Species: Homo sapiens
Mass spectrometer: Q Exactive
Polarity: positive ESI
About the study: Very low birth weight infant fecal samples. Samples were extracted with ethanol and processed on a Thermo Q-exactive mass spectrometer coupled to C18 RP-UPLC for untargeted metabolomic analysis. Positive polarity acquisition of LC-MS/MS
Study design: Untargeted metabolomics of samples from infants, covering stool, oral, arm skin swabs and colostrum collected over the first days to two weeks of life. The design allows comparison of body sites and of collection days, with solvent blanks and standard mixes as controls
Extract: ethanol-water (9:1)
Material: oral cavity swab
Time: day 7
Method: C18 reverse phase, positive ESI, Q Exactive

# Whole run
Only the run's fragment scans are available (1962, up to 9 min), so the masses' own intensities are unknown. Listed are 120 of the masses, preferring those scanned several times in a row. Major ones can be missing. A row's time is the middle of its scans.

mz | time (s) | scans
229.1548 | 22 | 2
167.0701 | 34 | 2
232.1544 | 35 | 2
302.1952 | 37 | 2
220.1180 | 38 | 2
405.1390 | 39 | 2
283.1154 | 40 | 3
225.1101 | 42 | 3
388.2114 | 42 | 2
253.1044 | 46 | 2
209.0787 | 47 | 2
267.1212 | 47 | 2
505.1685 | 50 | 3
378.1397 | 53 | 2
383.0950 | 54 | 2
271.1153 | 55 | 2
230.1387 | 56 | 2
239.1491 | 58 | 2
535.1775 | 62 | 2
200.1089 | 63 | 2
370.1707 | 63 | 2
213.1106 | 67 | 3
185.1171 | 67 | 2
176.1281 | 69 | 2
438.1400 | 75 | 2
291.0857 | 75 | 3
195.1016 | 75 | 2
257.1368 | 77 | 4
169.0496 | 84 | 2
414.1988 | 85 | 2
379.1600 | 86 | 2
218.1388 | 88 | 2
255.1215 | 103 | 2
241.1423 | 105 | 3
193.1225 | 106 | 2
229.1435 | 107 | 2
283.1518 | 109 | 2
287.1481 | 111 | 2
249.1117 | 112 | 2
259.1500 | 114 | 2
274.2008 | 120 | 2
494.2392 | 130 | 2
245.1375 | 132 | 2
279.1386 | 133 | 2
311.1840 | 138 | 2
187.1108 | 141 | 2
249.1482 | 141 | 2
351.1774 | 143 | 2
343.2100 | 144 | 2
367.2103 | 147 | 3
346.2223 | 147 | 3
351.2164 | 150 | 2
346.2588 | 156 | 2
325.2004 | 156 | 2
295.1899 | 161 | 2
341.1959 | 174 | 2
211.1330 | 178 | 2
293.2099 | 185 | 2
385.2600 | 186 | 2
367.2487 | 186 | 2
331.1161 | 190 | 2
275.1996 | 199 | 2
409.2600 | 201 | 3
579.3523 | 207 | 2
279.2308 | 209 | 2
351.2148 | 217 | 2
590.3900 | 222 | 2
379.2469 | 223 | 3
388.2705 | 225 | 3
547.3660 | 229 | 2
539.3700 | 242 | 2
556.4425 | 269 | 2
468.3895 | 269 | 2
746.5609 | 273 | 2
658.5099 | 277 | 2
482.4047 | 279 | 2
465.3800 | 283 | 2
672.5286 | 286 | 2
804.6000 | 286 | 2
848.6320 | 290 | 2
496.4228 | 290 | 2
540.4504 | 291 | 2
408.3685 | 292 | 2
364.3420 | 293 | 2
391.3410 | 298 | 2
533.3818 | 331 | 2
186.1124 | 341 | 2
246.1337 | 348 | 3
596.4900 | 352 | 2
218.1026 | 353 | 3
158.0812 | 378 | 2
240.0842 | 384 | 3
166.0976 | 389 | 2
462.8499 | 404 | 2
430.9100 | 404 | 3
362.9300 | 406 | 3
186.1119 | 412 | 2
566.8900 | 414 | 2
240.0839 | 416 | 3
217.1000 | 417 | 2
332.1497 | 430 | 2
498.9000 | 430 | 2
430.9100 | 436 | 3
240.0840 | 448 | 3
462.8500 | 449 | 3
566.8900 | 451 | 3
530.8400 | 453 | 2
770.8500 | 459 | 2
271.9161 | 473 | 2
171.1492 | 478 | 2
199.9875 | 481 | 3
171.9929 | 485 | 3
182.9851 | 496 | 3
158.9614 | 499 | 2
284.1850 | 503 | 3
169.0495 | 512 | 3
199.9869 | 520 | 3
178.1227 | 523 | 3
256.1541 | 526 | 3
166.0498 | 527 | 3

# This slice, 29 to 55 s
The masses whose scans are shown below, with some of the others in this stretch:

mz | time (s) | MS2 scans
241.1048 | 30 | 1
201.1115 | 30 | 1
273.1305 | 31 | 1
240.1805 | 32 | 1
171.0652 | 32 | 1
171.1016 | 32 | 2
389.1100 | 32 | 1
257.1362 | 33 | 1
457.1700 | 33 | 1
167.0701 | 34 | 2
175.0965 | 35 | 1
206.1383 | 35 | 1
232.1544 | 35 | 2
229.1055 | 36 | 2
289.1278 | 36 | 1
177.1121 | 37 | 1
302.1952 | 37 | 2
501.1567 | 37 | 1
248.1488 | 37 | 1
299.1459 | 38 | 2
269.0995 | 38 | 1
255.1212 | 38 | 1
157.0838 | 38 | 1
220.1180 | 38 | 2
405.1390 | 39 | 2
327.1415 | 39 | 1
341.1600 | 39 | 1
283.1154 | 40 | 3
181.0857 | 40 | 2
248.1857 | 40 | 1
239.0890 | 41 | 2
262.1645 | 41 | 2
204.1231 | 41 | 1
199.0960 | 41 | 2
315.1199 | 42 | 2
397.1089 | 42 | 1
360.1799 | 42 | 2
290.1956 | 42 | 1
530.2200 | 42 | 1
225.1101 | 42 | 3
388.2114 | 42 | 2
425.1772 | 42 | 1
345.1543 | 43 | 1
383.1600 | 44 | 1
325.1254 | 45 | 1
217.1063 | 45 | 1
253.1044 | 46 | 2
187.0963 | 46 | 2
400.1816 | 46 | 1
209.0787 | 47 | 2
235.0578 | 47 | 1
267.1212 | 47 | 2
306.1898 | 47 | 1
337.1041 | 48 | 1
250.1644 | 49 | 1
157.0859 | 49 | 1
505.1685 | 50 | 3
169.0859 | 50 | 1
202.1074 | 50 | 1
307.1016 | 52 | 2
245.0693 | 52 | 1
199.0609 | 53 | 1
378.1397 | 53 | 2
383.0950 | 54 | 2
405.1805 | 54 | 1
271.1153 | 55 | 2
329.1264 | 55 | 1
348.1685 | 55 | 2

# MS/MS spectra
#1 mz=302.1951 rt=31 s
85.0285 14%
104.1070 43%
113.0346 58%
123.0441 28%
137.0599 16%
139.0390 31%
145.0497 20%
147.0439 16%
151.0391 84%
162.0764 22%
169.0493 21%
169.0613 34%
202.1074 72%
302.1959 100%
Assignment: Tentatively CC1(C)CC(OC(=O)CCC(=O)O)CC(C)(C)N1CCO (C15H27NO5, [M+H]+). A better scan would help confirm this. Confidence 0.53.
Peaks: 302.1959 precursor; 202.1074 C9H16NO4+; 162.0764 C6H12NO4+; 151.0391 C8H7O3+; 147.0439 C9H7O2+; 145.0497 C6H9O4+; 139.0390 C7H7O3+; 137.0599 C8H9O2+; 123.0441 C7H7O2+; 104.1070 C5H14NO+; 85.0285 C4H5O2+
Ranked candidates for C15H27NO5 [M+H]+: CC1(C)CC(OC(=O)CCC(=O)O)CC(C)(C)N1CCO 0.53; other 0.47

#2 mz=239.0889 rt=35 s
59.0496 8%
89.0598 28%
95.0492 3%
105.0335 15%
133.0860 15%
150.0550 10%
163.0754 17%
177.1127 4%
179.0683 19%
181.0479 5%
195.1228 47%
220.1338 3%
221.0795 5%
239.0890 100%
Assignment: Best ion formula, uncertain: C10H16NaO5+. A better scan would help confirm this. Confidence 0.76.
Peaks: 239.0890 precursor; 221.0795 C10H14NaO4+ loss of H2O; 181.0479 C7H10NaO4+ loss of C3H6O; 179.0683 C8H12NaO3+ loss of C2H4O2; 163.0754 C10H11O2+; 105.0335 C7H5O+; 95.0492 C6H7O+; 89.0598 C4H9O2+; 59.0496 C3H7O+

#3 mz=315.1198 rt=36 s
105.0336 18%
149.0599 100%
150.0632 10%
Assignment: No confident match or formula.

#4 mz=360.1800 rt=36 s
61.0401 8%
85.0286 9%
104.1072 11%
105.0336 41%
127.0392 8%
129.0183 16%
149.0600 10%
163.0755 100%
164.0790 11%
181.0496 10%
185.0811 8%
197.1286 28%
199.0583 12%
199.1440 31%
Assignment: Tentatively Di(propylene glycol) dibenzoate, CC(COCC(C)OC(=O)c1ccccc1)OC(=O)c1ccccc1 or a related isomer (C20H22O5, [M+NH4]+). Confidence 0.60.
Peaks: 185.0811 C9H13O4+; 181.0496 C9H9O4+; 163.0755 C10H11O2+; 149.0600 C9H9O2+; 129.0183 C5H5O4+; 127.0392 C6H7O3+; 105.0336 C7H5O+; 85.0286 C4H5O2+
Ranked candidates for C20H22O5 [M+NH4]+: Di(propylene glycol) dibenzoate, CC(COCC(C)OC(=O)c1ccccc1)OC(=O)c1ccccc1 0.33; 2-(2-benzoyloxypropoxy)propyl benzoate, CC(COC(=O)c1ccccc1)OCC(C)OC(=O)c1ccccc1 0.11; 3-(3-benzoyloxypropoxy)propyl benzoate, O=C(OCCCOCCCOC(=O)c1ccccc1)c1ccccc1 0.08; 2-(1-benzoyloxypropan-2-yloxy)propyl benzoate, CC(COC(=O)c1ccccc1)OC(C)COC(=O)c1ccccc1 0.06; other 0.42

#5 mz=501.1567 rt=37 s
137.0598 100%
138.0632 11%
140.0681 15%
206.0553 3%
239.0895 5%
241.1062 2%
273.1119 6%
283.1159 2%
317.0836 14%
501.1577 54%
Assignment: Tentatively Kelampayoside A, COc1cc(OC2OC(COC3OCC(O)(CO)C3O)C(O)C(O)C2O)cc(OC)c1OC or a related isomer (C20H30O13, [M+Na]+). Confidence 0.64.
Peaks: 501.1577 precursor; 317.0836 C11H18NaO9+; 273.1119 C16H17O4+; 239.0895 C10H16NaO5+; 137.0598 C8H9O2+
Ranked candidates for C20H30O13 [M+Na]+: Kelampayoside A, COc1cc(OC2OC(COC3OCC(O)(CO)C3O)C(O)C(O)C2O)cc(OC)c1OC 0.10; COc1cc(OC2OC(COC3OCC(O)C(O)C3O)C(O)C(O)C2O)cc(OC)c1OC 0.04; other 0.86

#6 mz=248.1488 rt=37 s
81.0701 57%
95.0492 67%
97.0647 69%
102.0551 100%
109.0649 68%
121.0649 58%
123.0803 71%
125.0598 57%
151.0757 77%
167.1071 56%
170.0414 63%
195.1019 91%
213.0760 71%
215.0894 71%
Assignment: Best ion formula, uncertain: C11H22NO5+. Confidence 0.61.
Peaks: 195.1019 C11H15O3+ loss of 2 H2O + NH3; 167.1071 C10H15O2+; 151.0757 C9H11O2+; 125.0598 C7H9O2+; 121.0649 C8H9O+; 109.0649 C7H9O+; 102.0551 C4H8NO2+; 97.0647 C6H9O+; 95.0492 C6H7O+; 81.0701 C6H9+

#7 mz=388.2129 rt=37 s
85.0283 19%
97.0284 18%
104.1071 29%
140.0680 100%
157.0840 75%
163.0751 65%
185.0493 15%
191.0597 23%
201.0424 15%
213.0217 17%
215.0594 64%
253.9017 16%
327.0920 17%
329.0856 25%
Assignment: Best ion formula, uncertain: C22H30NO5+. A better scan would help confirm this.

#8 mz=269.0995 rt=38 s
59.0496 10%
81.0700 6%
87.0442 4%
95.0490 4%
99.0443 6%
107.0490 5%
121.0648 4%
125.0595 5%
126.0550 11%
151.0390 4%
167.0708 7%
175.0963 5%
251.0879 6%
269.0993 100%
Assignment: Best ion formula, uncertain: C11H18NaO6+. A better scan would help confirm this. Confidence 0.79.
Peaks: 269.0993 precursor; 251.0879 C11H16NaO5+ loss of H2O; 175.0963 C8H15O4+ loss of C3H3NaO2; 167.0708 C9H11O3+; 151.0390 C8H7O3+; 125.0595 C7H9O2+; 121.0648 C8H9O+; 107.0490 C7H7O+; 99.0443 C5H7O2+; 95.0490 C6H7O+; 87.0442 C4H7O2+; 81.0700 C6H9+; 59.0496 C3H7O+

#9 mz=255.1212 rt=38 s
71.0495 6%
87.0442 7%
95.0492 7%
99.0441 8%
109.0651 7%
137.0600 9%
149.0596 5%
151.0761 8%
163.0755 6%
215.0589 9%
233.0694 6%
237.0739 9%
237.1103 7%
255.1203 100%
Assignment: Best ion formula, uncertain: C11H20NaO5+. A better scan would help confirm this. Confidence 0.75.
Peaks: 255.1203 precursor; 237.1103 C11H18NaO4+ loss of H2O; 163.0755 C10H11O2+; 151.0761 C9H11O2+; 149.0596 C9H9O2+; 137.0600 C8H9O2+; 109.0651 C7H9O+; 99.0441 C5H7O2+; 95.0492 C6H7O+; 87.0442 C4H7O2+; 71.0495 C4H7O+

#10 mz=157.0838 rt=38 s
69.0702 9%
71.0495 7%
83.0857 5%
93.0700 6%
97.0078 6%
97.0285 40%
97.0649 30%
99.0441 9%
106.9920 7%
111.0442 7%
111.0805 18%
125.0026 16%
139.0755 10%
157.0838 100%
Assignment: Not annotated.

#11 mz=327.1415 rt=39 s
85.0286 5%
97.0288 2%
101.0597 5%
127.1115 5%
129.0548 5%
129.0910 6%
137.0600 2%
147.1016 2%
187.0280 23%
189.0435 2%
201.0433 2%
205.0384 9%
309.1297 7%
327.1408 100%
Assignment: Neutral losses: H2O to 309.1297. By mass alone: 97.0288 C5H5O2+, 85.0286 C4H5O2+.

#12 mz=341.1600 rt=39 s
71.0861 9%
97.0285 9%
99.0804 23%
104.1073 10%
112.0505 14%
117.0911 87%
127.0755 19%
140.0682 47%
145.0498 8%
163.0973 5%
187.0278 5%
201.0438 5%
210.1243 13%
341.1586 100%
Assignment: Ranked ion formulas (unconfirmed): C18H21N4O3+, score 0.56. The first would be C18H20N4O3 as [M+H]+. Assuming C18H21N4O3+: fragments: 210.1243 C10H16N3O2+, 163.0973 C8H11N4+, 145.0498 C7H5N4+, 127.0755 C7H11O2+, 117.0911 C6H13O2+, 112.0505 C4H6N3O+, 104.1073 C5H14NO+, 99.0804 C6H11O+, 97.0285 C5H5O2+, 71.0861 C5H11+.

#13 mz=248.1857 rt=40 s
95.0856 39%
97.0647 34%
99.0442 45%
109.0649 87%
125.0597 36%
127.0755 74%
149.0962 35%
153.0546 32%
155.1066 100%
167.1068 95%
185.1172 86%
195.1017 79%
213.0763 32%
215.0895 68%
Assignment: Likely formula C12H22O4 ([M+NH4]+, ion C12H26NO4+). Confidence 0.78.
Peaks: 185.1172 C10H17O3+; 167.1068 C10H15O2+; 155.1066 C9H15O2+; 149.0962 C10H13O+; 127.0755 C7H11O2+; 125.0597 C7H9O2+; 109.0649 C7H9O+; 99.0442 C5H7O2+; 97.0647 C6H9O+; 95.0856 C7H11+

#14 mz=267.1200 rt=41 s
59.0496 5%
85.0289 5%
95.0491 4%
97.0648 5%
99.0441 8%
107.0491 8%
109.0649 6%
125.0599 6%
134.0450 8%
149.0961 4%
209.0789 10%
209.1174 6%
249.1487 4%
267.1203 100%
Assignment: Likely formula C12H20O5 ([M+Na]+, ion C12H20NaO5+). A better scan would help confirm this. Confidence 0.70.
Peaks: 267.1203 precursor; 209.1174 C12H17O3+; 209.0789 C9H14NaO4+ loss of C3H6O; 149.0961 C10H13O+; 125.0599 C7H9O2+; 109.0649 C7H9O+; 107.0491 C7H7O+; 99.0441 C5H7O2+; 97.0648 C6H9O+; 95.0491 C6H7O+; 85.0289 C4H5O2+; 59.0496 C3H7O+

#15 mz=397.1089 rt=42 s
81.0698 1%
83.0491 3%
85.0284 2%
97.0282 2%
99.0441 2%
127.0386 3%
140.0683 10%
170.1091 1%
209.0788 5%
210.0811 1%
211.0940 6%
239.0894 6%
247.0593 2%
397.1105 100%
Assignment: Best ion formula, uncertain: C16H22NaO10+. A better scan would help confirm this. Confidence 0.74.
Peaks: 397.1105 precursor; 239.0894 C10H16NaO5+; 211.0940 C9H16NaO4+; 209.0788 C9H14NaO4+; 170.1091 C13H14+•; 127.0386 C6H7O3+; 99.0441 C5H7O2+; 97.0282 C5H5O2+; 85.0284 C4H5O2+; 83.0491 C5H7O+; 81.0698 C6H9+

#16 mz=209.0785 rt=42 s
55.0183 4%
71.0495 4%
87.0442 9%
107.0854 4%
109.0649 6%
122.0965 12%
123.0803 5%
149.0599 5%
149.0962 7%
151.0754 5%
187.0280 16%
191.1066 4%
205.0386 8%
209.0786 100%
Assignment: Best ion formula, uncertain: C9H14NaO4+. Confidence 0.61.
Peaks: 209.0786 precursor; 151.0754 C9H11O2+; 149.0599 C9H9O2+; 109.0649 C7H9O+; 107.0854 C8H11+; 87.0442 C4H7O2+; 71.0495 C4H7O+; 55.0183 C3H3O+

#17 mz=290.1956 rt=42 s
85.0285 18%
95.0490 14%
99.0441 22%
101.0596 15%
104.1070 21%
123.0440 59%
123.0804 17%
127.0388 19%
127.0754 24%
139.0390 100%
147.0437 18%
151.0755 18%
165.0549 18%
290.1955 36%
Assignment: Best ion formula, uncertain: C14H28NO5+. A better scan would help confirm this. Confidence 0.80.
Peaks: 290.1955 precursor; 151.0755 C9H11O2+; 147.0437 C9H7O2+; 139.0390 C7H7O3+; 127.0754 C7H11O2+; 127.0388 C6H7O3+; 123.0440 C7H7O2+; 104.1070 C5H14NO+; 101.0596 C5H9O2+; 99.0441 C5H7O2+; 95.0490 C6H7O+; 85.0285 C4H5O2+

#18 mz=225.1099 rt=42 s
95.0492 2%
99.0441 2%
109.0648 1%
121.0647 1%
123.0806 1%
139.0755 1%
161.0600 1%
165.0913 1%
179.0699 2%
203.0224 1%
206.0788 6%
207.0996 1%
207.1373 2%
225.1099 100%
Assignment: Best ion formula, uncertain: C10H18NaO4+. A better scan would help confirm this. Confidence 0.76.
Peaks: 225.1099 precursor; 207.0996 C10H16NaO3+ loss of H2O; 165.0913 C10H13O2+; 139.0755 C8H11O2+; 121.0647 C8H9O+; 109.0648 C7H9O+; 99.0441 C5H7O2+; 95.0492 C6H7O+

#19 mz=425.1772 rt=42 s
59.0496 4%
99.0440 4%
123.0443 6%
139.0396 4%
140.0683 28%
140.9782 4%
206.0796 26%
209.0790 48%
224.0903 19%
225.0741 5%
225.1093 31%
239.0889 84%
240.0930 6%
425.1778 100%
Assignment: Likely formula C19H30O9 ([M+Na]+, ion C19H30NaO9+). This ion alone may not settle the call. Confidence 0.87.
Peaks: 425.1778 precursor; 239.0889 C10H16NaO5+; 225.1093 C10H18NaO4+; 225.0741 C9H14NaO5+; 209.0790 C9H14NaO4+; 139.0396 C7H7O3+; 123.0443 C7H7O2+; 99.0440 C5H7O2+; 59.0496 C3H7O+

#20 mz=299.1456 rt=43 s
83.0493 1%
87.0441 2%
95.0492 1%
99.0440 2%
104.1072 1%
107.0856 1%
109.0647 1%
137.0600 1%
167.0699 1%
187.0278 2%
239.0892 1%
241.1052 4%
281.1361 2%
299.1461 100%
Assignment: Likely formula C13H24O6 ([M+Na]+, ion C13H24NaO6+). Confidence 0.70.
Peaks: 299.1461 precursor; 281.1361 C13H22NaO5+ loss of H2O; 241.1052 C10H18NaO5+ loss of C3H6O; 239.0892 C10H16NaO5+ loss of C3H8O; 137.0600 C8H9O2+; 109.0647 C7H9O+; 107.0856 C8H11+; 99.0440 C5H7O2+; 95.0492 C6H7O+; 87.0441 C4H7O2+; 83.0493 C5H7O+
Ranked candidates for C13H24O6 [M+Na]+: CC1(C)OCC(C(O)C(O)C2(C)COC(C)(C)O2)O1 0.06; 1,3-bis(2,2-dimethyl-1,3-dioxolan-4-yl)propane-1,2-diol, CC1(C)OCC(CC(O)C(O)C2COC(C)(C)O2)O1 0.05; other 0.89

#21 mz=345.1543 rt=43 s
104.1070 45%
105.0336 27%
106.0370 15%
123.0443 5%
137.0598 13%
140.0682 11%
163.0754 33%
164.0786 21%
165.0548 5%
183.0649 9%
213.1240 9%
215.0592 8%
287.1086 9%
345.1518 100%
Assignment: By mass alone: 104.1070 C5H14NO+.

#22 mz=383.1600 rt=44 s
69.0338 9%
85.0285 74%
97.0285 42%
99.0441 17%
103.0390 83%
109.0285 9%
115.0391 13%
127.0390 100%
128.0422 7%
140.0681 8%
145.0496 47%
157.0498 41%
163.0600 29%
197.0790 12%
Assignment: By mass alone: 115.0391 C5H7O3+, 103.0390 C4H7O3+, 85.0285 C4H5O2+, 69.0338 C4H5O+.

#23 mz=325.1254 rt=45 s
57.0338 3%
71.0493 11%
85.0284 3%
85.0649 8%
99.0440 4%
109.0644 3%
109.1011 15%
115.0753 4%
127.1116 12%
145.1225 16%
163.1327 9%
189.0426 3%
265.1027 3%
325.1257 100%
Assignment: Best ion formula, uncertain: C14H22NaO7+. A better scan would help confirm this. Confidence 0.69.
Peaks: 325.1257 precursor; 163.1327 C8H19O3+; 145.1225 C8H17O2+; 127.1116 C8H15O+; 115.0753 C6H11O2+; 109.1011 C8H13+; 109.0644 C7H9O+; 99.0440 C5H7O2+; 85.0649 C5H9O+; 85.0284 C4H5O2+; 71.0493 C4H7O+; 57.0338 C3H5O+
Ranked candidates for C14H22O7 [M+Na]+: (5,6-diacetyloxy-3,4-dimethyloxan-2-yl)methyl acetate, CC(=O)OCC1OC(OC(C)=O)C(OC(C)=O)C(C)C1C 0.11; (3,6-diacetyloxy-4,5-dimethyloxan-2-yl)methyl acetate, CC(=O)OCC1OC(OC(C)=O)C(C)C(C)C1OC(C)=O 0.06; (3,4-diacetyloxy-5,6-dimethyloxan-2-yl)methyl acetate, CC(=O)OCC1OC(C)C(C)C(OC(C)=O)C1OC(C)=O 0.06; CC(=O)OCC1OC(C(C)C)C(OC(C)=O)C1OC(C)=O 0.04; (3,5-diacetyloxy-4,6-dimethyloxan-2-yl)methyl acetate, CC(=O)OCC1OC(C)C(OC(C)=O)C(C)C1OC(C)=O 0.03; other 0.70

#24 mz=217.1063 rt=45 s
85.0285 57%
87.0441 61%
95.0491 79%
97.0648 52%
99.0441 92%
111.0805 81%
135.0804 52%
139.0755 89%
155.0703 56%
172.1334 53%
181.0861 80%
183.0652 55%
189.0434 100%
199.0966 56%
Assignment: Best ion formula, uncertain: C9H14N4NaO+. A better scan would help confirm this.

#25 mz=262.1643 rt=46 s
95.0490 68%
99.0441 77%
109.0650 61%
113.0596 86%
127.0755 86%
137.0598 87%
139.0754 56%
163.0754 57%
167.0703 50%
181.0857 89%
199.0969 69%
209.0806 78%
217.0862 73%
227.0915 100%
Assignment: Likely formula C12H20O5 ([M+NH4]+, ion C12H24NO5+). Confidence 0.78.
Peaks: 199.0969 C10H15O4+; 181.0857 C10H13O3+; 167.0703 C9H11O3+; 163.0754 C10H11O2+; 139.0754 C8H11O2+; 137.0598 C8H9O2+; 127.0755 C7H11O2+; 113.0596 C6H9O2+; 109.0650 C7H9O+; 99.0441 C5H7O2+; 95.0490 C6H7O+

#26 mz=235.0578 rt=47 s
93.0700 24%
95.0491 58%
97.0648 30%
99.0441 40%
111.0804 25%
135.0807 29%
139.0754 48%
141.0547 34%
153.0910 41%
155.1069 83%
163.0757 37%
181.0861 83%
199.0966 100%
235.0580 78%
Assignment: Ion formula C10H12NaO5+; adduct and structure open. This ion alone may not settle the call. Confidence 0.94.
Peaks: 235.0580 precursor; 141.0547 C7H9O3+ loss of C3H3NaO2; 139.0754 C8H11O2+ loss of C2HNaO3; 111.0804 C7H11O+; 99.0441 C5H7O2+; 97.0648 C6H9O+; 95.0491 C6H7O+; 93.0700 C7H9+

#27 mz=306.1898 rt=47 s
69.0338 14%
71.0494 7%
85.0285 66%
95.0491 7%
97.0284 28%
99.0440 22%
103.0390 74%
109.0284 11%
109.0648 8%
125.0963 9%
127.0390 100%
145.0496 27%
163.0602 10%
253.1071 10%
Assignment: Likely formula C14H24O6 ([M+NH4]+, ion C14H28NO6+). Confidence 0.85.
Peaks: 163.0602 C6H11O5+; 145.0496 C6H9O4+; 127.0390 C6H7O3+; 109.0648 C7H9O+; 109.0284 C6H5O2+; 103.0390 C4H7O3+; 99.0440 C5H7O2+; 97.0284 C5H5O2+; 95.0491 C6H7O+; 85.0285 C4H5O2+; 71.0494 C4H7O+; 69.0338 C4H5O+

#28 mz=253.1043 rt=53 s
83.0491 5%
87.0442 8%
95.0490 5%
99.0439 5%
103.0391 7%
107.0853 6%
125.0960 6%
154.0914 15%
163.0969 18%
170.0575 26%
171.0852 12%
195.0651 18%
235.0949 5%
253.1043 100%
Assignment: Neutral losses: H2O to 235.0949. By mass alone: 107.0853 C8H11+, 103.0391 C4H7O3+, 87.0442 C4H7O2+. Ranked ion formulas (unconfirmed): C7H18N4O4P+, score 0.20.

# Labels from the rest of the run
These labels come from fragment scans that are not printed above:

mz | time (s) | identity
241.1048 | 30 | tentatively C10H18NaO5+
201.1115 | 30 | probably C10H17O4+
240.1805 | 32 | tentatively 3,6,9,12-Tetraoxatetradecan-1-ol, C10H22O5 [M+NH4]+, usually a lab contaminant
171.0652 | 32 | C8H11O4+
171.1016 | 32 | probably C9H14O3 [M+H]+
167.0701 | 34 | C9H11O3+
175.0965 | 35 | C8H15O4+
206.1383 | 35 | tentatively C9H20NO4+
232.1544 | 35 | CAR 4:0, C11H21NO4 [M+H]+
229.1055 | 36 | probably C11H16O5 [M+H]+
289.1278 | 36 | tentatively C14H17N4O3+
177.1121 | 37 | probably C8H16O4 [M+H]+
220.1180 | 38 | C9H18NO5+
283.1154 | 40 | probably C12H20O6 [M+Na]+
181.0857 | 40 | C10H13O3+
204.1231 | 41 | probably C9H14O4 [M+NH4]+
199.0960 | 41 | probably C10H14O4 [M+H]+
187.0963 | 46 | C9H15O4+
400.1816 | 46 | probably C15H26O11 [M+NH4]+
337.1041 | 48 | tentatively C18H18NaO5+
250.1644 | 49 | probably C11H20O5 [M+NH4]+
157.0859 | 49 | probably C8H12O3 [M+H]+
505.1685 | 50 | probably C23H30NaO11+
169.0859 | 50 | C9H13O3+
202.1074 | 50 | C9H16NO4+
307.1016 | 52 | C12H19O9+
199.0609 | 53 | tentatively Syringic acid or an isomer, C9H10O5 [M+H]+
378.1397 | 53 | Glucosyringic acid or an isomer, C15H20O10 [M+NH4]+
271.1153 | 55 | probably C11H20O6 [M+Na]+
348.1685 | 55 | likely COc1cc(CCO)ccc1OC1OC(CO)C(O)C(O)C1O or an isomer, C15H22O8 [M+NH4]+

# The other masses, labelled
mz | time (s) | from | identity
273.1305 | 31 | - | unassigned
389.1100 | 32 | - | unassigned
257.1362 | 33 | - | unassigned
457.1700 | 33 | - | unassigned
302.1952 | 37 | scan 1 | tentatively CC1(C)CC(OC(=O)CCC(=O)O)CC(C)(C)N1CCO, C15H27NO5 [M+H]+, usually a lab contaminant
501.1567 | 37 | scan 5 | tentatively Kelampayoside A or an isomer, C20H30O13 [M+Na]+
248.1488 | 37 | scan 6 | tentatively C11H22NO5+
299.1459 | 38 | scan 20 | probably C13H24O6 [M+Na]+
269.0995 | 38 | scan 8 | tentatively C11H18NaO6+
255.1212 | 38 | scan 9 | tentatively C11H20NaO5+
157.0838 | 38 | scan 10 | unassigned
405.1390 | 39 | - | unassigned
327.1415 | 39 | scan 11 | unassigned
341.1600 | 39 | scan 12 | unassigned
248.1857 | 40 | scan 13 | probably C12H22O4 [M+NH4]+
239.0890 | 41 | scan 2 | tentatively C10H16NaO5+
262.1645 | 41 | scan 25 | probably C12H20O5 [M+NH4]+
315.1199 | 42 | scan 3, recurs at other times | unassigned (perhaps background, or a peak's tail)
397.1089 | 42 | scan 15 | tentatively C16H22NaO10+
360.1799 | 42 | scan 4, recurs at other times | tentatively Di(propylene glycol) dibenzoate or an isomer, C20H22O5 [M+NH4]+, usually a lab contaminant (perhaps background, or a peak's tail)
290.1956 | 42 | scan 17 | tentatively C14H28NO5+
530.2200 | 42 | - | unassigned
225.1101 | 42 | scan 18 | tentatively C10H18NaO4+
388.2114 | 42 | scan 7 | tentatively C22H30NO5+
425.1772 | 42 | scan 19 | probably C19H30O9 [M+Na]+
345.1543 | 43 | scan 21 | unassigned
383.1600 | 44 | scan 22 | unassigned
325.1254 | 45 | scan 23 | tentatively C14H22NaO7+
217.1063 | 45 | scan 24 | tentatively C9H14N4NaO+
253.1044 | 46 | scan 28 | unassigned
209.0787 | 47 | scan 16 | tentatively C9H14NaO4+
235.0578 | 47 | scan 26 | probably C10H12NaO5+
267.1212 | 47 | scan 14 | probably C12H20O5 [M+Na]+
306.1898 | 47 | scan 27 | probably C14H24O6 [M+NH4]+
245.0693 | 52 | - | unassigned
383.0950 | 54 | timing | probably [M+Na]+ of the molecule that gives 378.1397 (Glucosyringic acid or an isomer)
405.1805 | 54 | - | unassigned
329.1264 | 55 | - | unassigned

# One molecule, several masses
- At 53 s, 2 masses probably come from one molecule, Glucosyringic acid or an isomer (C15H20O10): 378.1397 [M+NH4]+ and 383.0950 [M+Na]+.